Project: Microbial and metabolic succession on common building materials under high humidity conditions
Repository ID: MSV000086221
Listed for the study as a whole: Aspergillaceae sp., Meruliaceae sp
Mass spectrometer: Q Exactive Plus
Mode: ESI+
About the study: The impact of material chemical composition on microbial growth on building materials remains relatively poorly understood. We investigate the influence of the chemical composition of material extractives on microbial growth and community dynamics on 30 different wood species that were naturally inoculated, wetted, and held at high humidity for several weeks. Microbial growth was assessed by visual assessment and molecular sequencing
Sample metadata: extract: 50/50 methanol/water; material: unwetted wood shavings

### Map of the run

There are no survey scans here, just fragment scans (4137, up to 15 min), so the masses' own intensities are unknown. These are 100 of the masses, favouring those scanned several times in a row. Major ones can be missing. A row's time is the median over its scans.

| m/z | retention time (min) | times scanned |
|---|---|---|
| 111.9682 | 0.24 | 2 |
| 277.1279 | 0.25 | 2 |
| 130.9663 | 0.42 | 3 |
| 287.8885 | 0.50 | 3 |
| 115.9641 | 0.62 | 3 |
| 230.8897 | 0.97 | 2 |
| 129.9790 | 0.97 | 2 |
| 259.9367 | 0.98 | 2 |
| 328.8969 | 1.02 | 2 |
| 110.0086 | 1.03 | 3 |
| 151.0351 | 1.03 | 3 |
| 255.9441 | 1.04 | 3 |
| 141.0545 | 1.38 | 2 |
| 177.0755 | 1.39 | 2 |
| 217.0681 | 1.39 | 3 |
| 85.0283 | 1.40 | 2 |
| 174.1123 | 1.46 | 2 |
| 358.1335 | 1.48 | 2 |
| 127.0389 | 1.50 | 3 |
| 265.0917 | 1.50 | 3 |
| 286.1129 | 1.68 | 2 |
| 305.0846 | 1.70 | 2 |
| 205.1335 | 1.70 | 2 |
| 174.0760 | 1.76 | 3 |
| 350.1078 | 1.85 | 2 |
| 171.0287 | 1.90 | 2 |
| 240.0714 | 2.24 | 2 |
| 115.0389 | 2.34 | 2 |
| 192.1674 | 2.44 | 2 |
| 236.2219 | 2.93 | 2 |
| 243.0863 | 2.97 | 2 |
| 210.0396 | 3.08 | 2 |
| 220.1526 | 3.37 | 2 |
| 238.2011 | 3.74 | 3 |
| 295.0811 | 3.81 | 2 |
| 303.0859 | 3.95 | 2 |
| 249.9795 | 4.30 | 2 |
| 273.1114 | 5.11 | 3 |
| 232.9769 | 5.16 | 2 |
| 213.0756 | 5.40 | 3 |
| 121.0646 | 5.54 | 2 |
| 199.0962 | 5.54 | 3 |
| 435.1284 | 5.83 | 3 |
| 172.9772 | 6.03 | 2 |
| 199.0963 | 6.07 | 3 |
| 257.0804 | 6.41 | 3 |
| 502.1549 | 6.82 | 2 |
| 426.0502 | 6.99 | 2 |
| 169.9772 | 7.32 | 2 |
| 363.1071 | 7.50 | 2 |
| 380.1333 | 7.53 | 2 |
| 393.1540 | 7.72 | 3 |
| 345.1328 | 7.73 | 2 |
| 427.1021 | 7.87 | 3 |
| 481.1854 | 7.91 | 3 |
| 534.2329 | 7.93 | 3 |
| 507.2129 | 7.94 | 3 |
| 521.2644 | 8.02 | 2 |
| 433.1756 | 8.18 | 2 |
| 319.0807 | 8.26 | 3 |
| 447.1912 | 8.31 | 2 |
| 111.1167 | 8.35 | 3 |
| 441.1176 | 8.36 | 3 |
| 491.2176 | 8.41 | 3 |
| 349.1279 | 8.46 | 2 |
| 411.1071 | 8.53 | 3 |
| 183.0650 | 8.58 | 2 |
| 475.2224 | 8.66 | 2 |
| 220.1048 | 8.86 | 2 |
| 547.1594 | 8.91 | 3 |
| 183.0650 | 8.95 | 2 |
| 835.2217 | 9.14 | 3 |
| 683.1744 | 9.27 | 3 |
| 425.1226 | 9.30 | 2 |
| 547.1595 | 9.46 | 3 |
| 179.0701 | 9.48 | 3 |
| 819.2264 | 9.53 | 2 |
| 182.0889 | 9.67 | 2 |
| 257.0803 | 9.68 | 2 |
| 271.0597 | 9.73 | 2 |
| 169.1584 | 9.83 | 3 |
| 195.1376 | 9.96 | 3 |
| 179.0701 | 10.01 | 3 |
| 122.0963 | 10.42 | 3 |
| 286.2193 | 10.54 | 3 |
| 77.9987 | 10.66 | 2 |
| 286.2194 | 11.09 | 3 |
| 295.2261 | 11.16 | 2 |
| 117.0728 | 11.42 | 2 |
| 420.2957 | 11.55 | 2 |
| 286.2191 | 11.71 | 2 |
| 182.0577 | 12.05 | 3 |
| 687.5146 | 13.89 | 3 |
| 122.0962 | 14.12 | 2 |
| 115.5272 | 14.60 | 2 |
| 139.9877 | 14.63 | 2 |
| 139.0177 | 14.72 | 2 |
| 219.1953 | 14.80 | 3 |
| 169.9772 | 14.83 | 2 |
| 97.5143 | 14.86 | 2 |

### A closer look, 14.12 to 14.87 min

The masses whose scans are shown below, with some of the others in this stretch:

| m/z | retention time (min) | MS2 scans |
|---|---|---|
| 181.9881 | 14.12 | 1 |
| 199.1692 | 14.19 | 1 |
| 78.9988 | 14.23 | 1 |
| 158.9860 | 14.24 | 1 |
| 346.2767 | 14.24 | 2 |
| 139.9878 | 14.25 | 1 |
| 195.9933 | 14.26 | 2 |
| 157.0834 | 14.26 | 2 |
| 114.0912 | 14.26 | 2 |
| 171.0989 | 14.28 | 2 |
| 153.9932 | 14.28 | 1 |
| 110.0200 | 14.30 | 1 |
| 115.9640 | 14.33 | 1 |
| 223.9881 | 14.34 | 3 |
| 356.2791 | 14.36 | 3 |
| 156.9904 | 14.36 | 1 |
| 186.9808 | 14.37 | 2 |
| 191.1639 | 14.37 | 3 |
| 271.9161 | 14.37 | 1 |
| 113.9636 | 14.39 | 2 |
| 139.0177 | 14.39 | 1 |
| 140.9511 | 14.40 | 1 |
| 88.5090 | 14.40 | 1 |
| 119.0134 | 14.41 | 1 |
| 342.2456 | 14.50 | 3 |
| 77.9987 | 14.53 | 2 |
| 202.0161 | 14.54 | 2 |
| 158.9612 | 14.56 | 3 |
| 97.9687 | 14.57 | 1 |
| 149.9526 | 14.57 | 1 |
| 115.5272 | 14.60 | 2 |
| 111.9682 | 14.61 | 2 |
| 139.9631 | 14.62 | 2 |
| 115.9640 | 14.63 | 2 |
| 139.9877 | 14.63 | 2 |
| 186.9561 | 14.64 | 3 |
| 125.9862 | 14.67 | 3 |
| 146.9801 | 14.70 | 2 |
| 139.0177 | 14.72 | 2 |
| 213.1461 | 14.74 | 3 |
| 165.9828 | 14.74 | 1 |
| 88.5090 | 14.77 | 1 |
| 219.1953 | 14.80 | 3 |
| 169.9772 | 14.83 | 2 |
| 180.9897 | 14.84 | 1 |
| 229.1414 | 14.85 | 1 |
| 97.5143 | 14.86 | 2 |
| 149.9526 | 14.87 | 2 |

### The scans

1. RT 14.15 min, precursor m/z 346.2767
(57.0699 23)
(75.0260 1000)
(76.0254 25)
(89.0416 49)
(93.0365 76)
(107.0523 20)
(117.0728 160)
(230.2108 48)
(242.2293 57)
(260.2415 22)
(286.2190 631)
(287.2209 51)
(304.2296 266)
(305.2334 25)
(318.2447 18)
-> Mass differences fit C3H6 to 304.2296. Tentative formulas, best first: C19H40NO2S+, score 0.90. Top candidate: [M+H]+ of C19H39NO2S.

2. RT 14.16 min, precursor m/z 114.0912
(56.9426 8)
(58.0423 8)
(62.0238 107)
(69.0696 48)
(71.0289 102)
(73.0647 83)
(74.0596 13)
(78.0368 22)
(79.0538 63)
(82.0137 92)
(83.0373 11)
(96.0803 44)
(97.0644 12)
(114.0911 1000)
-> Mass differences fit NH3 to 97.0644, H2O to 96.0803, H2O + NH3 to 79.0538, CH3NO to 69.0696. Composition C6H12NO+; not identified further.

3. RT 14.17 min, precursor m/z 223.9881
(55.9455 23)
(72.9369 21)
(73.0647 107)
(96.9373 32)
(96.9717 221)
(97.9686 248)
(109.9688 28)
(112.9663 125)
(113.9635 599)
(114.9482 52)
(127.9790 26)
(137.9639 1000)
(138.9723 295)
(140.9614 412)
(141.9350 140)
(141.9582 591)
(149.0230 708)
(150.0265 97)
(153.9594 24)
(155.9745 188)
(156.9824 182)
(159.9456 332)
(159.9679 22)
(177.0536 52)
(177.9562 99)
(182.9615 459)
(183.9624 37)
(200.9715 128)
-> Reads as inorganic or metal-containing ion. (p = 0.80)

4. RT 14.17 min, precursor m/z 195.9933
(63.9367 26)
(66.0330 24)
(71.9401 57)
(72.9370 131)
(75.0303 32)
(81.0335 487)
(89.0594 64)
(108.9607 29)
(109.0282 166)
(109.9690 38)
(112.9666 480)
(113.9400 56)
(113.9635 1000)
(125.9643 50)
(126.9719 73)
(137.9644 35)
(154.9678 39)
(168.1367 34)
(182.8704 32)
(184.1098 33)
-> Reads as inorganic or metal-containing ion. (p = 0.80)

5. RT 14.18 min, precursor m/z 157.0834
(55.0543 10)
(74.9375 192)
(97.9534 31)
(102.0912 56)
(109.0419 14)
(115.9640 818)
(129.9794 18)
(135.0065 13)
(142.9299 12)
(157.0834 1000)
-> Composition C6H14NaO3+; not identified further. This ion alone may not settle the call. Some main peaks are unassigned, so the spectrum may be mixed.

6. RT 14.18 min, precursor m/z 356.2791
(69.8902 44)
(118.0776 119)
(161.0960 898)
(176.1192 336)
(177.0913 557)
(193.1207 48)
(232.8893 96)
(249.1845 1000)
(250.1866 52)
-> Best ion formula, uncertain: C20H38NO4+. (p = 0.78)

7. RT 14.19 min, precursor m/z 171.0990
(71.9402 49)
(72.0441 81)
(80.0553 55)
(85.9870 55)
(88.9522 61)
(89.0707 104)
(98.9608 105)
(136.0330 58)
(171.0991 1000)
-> Composition C7H16NaO3+; not identified further. This ion alone may not settle the call.

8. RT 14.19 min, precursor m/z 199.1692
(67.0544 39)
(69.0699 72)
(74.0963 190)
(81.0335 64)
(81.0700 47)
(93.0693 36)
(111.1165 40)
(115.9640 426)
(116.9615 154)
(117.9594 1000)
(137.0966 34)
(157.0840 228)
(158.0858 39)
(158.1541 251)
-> C12H23O2+; most likely C12H22O2 as [M+H]+. No structure assigned. Some main peaks are unassigned, so the spectrum may be mixed.

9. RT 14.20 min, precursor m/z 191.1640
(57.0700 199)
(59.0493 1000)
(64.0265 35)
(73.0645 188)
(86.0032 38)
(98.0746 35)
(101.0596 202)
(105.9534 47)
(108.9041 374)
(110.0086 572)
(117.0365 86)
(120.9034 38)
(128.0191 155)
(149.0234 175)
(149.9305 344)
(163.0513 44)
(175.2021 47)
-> C10H23O3+; most likely C10H22O3 as [M+H]+. No structure assigned. Some main peaks are unassigned, so the spectrum may be mixed.

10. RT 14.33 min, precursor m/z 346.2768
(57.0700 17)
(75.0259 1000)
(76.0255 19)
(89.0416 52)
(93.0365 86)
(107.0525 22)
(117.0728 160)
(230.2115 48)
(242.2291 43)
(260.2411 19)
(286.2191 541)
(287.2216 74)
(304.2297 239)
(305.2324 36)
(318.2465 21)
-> Best formula C19H39NO2S as [M+H]+; not identified further.

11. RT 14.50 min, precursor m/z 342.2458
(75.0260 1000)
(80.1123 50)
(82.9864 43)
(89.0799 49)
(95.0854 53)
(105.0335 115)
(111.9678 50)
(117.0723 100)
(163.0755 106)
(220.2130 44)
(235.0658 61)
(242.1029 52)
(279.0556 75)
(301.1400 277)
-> Low-mass fragments fit 95.0854 C7H11+. Tentative formulas, best first: C19H36NO2S+, score 0.32.

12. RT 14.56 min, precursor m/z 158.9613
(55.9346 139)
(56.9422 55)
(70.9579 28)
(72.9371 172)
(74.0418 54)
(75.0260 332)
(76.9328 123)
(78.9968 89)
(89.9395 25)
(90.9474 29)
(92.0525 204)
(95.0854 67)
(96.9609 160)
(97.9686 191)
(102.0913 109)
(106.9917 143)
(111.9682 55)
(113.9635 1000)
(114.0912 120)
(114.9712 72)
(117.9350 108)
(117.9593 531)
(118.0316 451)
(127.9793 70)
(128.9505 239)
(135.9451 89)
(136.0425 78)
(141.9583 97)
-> Reads as salt cluster ion. (p = 0.80)

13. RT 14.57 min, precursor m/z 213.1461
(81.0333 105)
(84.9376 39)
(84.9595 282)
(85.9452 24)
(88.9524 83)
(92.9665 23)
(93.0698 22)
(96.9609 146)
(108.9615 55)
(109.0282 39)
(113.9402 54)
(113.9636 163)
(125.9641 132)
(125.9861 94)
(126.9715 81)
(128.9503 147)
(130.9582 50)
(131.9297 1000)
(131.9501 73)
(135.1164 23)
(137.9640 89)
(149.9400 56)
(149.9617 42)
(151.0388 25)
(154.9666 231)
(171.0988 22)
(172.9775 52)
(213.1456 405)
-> Composition C10H22NaO3+; not identified further. This ion alone may not settle the call. Some main peaks are unassigned, so the spectrum may be mixed.

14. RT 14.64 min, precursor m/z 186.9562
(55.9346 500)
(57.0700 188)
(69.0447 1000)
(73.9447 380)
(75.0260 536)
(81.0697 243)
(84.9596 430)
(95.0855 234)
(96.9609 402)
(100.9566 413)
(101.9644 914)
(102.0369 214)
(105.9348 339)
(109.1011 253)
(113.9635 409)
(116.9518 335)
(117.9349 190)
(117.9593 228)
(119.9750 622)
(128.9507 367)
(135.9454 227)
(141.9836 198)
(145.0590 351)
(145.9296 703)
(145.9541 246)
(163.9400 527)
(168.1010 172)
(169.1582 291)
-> Reads as inorganic or metal-containing ion. (p = 0.80)

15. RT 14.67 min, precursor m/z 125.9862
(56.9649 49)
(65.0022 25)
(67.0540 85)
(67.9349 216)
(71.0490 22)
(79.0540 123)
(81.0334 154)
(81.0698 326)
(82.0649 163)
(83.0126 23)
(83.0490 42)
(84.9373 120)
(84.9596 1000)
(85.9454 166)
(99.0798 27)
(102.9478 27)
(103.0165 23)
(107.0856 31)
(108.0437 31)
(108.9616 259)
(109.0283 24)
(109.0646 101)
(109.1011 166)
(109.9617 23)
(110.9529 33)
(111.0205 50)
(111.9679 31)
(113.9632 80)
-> No confident match or formula.

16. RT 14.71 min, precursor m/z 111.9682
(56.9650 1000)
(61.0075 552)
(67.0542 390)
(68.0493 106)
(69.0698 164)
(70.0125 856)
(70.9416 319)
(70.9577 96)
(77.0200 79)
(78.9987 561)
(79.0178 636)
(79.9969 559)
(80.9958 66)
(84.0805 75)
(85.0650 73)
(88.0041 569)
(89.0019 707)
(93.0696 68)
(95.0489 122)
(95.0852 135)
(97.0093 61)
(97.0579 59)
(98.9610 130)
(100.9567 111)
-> Unknown.

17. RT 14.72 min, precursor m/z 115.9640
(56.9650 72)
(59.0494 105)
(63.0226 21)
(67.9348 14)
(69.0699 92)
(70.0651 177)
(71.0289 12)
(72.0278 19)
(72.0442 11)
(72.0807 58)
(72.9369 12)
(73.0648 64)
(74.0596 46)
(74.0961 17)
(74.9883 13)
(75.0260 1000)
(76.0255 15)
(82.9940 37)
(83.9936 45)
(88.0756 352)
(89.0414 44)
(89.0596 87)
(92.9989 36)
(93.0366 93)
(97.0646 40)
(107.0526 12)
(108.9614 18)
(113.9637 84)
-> No confident match or formula.

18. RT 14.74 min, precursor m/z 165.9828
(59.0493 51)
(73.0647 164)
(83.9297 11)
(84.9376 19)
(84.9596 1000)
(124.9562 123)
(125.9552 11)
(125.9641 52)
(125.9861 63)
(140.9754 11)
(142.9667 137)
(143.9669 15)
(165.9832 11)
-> Reads as inorganic or metal-containing ion. (p = 0.80)

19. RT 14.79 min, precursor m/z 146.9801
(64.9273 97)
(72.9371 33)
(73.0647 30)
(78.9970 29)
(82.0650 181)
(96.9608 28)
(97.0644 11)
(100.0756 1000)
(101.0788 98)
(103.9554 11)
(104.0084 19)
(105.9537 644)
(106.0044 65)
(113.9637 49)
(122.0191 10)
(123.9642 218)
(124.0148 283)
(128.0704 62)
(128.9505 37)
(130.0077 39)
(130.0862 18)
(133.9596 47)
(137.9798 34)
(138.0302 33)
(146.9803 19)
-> Unknown.

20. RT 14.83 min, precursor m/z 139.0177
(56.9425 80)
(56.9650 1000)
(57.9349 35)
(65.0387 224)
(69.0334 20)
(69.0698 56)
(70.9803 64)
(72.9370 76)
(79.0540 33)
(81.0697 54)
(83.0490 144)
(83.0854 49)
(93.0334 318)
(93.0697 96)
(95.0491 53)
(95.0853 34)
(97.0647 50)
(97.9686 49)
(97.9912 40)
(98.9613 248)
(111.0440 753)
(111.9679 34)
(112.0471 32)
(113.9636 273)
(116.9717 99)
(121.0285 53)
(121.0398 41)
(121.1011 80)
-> Reads as inorganic or metal-containing ion. This scan alone may not settle the call. (p = 0.78)

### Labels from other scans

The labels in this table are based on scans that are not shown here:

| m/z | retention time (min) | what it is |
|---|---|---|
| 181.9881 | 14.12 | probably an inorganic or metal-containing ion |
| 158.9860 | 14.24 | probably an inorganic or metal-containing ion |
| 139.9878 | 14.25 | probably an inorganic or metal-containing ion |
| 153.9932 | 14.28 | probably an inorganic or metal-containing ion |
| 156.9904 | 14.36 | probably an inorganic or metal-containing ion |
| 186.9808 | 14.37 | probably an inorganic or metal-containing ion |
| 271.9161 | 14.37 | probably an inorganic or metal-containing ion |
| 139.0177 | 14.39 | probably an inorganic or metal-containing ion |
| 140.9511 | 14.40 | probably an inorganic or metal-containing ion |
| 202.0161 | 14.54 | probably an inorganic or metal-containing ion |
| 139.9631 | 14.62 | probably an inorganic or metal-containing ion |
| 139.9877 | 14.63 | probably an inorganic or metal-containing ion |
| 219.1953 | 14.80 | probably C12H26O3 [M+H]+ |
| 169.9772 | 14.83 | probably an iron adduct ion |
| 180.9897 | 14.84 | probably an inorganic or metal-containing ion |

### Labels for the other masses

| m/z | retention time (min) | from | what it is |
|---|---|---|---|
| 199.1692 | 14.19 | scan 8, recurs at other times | probably C12H22O2 [M+H]+ (the spectrum may be mixed) (perhaps background, or a peak's tail) |
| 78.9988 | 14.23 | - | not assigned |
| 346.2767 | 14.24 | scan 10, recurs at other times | probably C19H39NO2S [M+H]+ (perhaps background, or a peak's tail) |
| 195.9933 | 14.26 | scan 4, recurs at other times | probably an inorganic or metal-containing ion (perhaps background, or a peak's tail) |
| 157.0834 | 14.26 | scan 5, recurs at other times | probably C6H14NaO3+ (the spectrum may be mixed) (perhaps background, or a peak's tail) |
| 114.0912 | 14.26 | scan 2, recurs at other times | probably C6H12NO+ (perhaps background, or a peak's tail) |
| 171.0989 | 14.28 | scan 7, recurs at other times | probably C7H16NaO3+ (perhaps background, or a peak's tail) |
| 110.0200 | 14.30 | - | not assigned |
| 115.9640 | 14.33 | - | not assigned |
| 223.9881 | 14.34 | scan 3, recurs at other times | probably an inorganic or metal-containing ion (perhaps background, or a peak's tail) |
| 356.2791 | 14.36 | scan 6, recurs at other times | tentatively C20H38NO4+ (perhaps background, or a peak's tail) |
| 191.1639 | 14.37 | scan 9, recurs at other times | probably C10H22O3 [M+H]+ (the spectrum may be mixed) (perhaps background, or a peak's tail) |
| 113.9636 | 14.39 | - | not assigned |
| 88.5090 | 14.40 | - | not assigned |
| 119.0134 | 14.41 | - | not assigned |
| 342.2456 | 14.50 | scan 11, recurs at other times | not assigned (perhaps background, or a peak's tail) |
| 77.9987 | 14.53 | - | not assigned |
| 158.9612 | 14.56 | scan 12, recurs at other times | probably a salt cluster ion (perhaps background, or a peak's tail) |
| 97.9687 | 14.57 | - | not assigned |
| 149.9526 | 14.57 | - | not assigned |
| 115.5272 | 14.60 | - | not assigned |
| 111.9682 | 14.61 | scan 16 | not assigned |
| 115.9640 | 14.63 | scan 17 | not assigned |
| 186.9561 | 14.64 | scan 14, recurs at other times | probably an inorganic or metal-containing ion (perhaps background, or a peak's tail) |
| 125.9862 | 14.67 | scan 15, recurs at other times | not assigned (perhaps background, or a peak's tail) |
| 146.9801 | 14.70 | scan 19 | not assigned |
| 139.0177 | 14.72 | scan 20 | probably an inorganic or metal-containing ion |
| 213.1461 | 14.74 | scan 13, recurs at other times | probably C10H22NaO3+ (the spectrum may be mixed) (perhaps background, or a peak's tail) |
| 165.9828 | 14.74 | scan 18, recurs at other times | probably an inorganic or metal-containing ion (perhaps background, or a peak's tail) |
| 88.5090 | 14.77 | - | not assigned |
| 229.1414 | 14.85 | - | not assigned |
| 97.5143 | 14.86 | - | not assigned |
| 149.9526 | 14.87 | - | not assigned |